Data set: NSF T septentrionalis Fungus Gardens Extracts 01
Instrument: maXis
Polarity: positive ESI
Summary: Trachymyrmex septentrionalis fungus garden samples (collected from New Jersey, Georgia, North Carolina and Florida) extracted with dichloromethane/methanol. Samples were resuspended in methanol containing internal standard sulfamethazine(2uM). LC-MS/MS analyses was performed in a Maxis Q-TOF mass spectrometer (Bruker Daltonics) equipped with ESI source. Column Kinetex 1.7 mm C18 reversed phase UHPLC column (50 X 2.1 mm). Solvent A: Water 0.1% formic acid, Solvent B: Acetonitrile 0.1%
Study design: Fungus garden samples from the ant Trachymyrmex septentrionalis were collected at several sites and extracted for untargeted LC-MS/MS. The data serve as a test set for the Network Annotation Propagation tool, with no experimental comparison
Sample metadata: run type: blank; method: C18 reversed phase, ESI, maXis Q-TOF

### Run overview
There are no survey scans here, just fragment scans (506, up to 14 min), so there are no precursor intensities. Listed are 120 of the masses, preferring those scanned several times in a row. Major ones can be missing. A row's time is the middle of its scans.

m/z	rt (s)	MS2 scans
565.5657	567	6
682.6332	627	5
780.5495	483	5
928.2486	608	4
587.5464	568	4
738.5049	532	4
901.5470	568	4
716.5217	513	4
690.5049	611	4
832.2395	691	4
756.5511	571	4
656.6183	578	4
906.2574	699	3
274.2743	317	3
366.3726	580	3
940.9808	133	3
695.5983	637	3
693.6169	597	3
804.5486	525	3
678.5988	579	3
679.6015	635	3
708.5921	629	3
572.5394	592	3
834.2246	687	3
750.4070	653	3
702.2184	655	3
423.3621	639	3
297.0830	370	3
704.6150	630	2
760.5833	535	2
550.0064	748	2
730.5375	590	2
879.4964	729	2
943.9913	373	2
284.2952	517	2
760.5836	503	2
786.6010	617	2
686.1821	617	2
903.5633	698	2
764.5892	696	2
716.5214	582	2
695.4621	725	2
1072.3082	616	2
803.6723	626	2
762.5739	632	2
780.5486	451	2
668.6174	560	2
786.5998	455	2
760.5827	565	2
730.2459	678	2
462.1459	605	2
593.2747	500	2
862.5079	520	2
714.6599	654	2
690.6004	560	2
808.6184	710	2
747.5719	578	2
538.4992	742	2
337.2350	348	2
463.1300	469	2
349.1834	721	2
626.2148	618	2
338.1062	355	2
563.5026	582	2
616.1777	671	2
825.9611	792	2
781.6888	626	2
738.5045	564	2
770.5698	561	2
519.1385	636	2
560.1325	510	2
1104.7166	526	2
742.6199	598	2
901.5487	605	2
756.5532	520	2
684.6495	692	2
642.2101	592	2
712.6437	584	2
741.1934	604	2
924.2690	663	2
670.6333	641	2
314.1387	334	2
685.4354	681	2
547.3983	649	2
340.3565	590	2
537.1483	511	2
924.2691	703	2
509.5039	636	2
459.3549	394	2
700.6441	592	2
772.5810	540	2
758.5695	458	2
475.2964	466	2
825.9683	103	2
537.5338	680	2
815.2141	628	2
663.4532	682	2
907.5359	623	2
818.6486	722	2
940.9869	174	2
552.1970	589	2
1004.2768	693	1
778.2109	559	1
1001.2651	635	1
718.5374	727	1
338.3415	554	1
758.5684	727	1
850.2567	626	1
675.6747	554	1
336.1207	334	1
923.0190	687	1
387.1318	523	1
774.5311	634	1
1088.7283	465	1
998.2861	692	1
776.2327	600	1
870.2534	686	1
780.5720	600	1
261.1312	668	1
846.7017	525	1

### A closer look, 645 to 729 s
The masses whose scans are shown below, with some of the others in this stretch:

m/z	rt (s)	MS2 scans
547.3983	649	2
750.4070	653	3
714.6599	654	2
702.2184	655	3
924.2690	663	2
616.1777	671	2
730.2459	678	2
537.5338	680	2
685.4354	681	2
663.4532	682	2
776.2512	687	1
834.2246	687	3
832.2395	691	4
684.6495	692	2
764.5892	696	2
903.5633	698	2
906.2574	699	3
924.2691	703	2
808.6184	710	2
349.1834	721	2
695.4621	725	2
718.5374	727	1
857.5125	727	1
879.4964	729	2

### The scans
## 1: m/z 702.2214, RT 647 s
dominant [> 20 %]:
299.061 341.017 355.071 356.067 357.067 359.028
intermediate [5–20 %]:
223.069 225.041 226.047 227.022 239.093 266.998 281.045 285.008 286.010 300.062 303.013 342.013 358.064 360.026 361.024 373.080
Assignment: Likely siloxane background ion.

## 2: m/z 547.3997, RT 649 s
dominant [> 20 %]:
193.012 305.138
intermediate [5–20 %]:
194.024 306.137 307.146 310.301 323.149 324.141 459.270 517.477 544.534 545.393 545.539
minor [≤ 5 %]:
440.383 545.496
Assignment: Likely formula C33H54O6 ([M+H]+, ion C33H55O6+). Class: Benzene and substituted derivatives.
Candidates for C33H54O6 [M+H]+, with the chance of each: 27% Tris(2-ethylhexyl)trimellitate, CCCCC(CC)COC(=O)c1ccc(C(=O)OCC(CC)CCCC)c(C(=O)OCC(CC)CCCC)c1; 19% trioctyl benzene-1,2,4-tricarboxylate, CCCCCCCCOC(=O)c1ccc(C(=O)OCCCCCCCC)c(C(=O)OCCCCCCCC)c1; 5% tris(6-methylheptyl) benzene-1,2,4-tricarboxylate, CC(C)CCCCCOC(=O)c1ccc(C(=O)OCCCCCC(C)C)c(C(=O)OCCCCCC(C)C)c1; 4% trioctan-2-yl benzene-1,2,4-tricarboxylate, CCCCCCC(C)OC(=O)c1ccc(C(=O)OC(C)CCCCCC)c(C(=O)OC(C)CCCCCC)c1; 45% none of these
Assigned peaks: 193.012 C9H5O5+; 305.138 C17H21O5+; 323.149 C17H23O6+

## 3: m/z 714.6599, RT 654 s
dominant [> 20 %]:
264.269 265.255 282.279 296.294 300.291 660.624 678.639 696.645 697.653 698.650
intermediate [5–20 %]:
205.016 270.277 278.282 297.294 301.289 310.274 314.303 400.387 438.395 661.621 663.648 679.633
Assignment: The ion is C43H88NO6+. A better scan would help confirm this.

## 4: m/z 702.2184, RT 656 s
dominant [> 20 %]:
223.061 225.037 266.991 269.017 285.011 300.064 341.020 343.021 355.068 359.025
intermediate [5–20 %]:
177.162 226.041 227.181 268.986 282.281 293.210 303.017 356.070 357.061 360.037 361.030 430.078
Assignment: Likely siloxane background ion. A better scan would help confirm this.

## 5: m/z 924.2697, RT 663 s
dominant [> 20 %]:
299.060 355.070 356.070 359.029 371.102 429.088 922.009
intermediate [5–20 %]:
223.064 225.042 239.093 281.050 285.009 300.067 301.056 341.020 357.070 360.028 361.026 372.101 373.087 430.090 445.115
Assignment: Likely siloxane background ion.

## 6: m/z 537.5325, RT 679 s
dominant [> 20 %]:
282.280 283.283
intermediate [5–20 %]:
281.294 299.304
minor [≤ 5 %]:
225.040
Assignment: [M+H]+ of C34H68N2O2; a weak lead is N-[2-(hexadecanoylamino)ethyl]hexadecanamide, CCCCCCCCCCCCCCCC(=O)NCCNC(=O)CCCCCCCCCCCCCCC or something close to it. A better scan would help confirm this.
Assigned peaks: 281.294 C18H37N2+; 282.280 C18H36NO+

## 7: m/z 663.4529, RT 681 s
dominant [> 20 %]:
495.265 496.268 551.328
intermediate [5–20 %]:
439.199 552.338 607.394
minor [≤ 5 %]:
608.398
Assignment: Level 2: Tris(2,4-di-tert-butylphenyl)phosphate | C42H63O4P | [M+H]+ | CC(C)(C)c1ccc(OP(=O)(Oc2ccc(C(C)(C)C)cc2C(C)(C)C)Oc2ccc(C(C)(C)C)cc2C(C)(C)C)c(C(C)(C)C)c1. Belongs to Organic acids and derivatives > Organic phosphoric acids and derivatives.
Assigned peaks: 495.265 C30H40O4P+ (C12H24 lost); 551.328 C34H48O4P+ (C8H16 lost); 552.338 C34H49O4P+•

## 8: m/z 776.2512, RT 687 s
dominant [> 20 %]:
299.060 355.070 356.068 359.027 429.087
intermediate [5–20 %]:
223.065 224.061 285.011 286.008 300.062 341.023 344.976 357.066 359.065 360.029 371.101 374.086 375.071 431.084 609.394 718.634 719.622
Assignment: Likely siloxane background ion.

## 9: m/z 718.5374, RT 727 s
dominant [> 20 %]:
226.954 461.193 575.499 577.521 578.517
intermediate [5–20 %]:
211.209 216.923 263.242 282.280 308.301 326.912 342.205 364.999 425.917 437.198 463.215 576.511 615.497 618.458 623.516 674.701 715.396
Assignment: PE 34:1, C39H76NO8P, [M+H]+; phosphatidylethanolamine by its class-specific fragments.
Assigned peaks: 576.511 C33H71NO4P+ (C6H6O4 lost); 577.521 C37H69O4+ (C2H8NO4P lost); 615.497 C39H67O5+; 623.516 C38H72O4P+ (CH5NO4 lost)

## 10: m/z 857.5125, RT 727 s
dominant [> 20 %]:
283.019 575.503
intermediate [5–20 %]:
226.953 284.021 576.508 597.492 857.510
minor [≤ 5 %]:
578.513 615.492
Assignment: Likely formula C43H79O13P ([M+Na]+, ion C43H79NaO13P+). Class: Glycerophospholipids.
Assigned peaks: 283.019 C6H13NaO9P+; 615.492 C39H68O3P+; 857.510 C43H79NaO13P+ (precursor)

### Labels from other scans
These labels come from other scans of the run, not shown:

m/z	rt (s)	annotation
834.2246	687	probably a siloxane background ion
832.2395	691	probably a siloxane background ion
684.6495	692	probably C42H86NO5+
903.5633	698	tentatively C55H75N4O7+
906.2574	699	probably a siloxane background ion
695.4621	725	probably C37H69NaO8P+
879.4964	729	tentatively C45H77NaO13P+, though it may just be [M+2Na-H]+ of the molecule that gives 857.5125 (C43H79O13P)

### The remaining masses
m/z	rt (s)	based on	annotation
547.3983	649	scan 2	probably C33H54O6 [M+H]+
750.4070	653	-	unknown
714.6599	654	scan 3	probably C43H88NO6+
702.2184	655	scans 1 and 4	probably a siloxane background ion
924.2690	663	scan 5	probably a siloxane background ion
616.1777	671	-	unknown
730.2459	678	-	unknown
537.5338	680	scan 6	tentatively N-[2-(hexadecanoylamino)ethyl]hexadecanamide or an isomer, C34H68N2O2 [M+H]+, usually a lab contaminant
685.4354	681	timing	probably [M+Na]+ of the molecule that gives 663.4532 (putatively Tris(2,4-di-tert-butylphenyl)phosphate), usually a lab contaminant
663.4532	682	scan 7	putatively Tris(2,4-di-tert-butylphenyl)phosphate, C42H63O4P [M+H]+, usually a lab contaminant
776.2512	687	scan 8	probably a siloxane background ion
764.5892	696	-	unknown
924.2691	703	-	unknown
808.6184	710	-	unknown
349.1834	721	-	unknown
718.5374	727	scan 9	PE 34:1, C39H76NO8P [M+H]+
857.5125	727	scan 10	probably C43H79O13P [M+Na]+

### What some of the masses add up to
- At 682 s, 2 masses probably come from one molecule, putatively Tris(2,4-di-tert-butylphenyl)phosphate (C42H63O4P), usually a lab contaminant: 663.4532 [M+H]+ and 685.4354 [M+Na]+.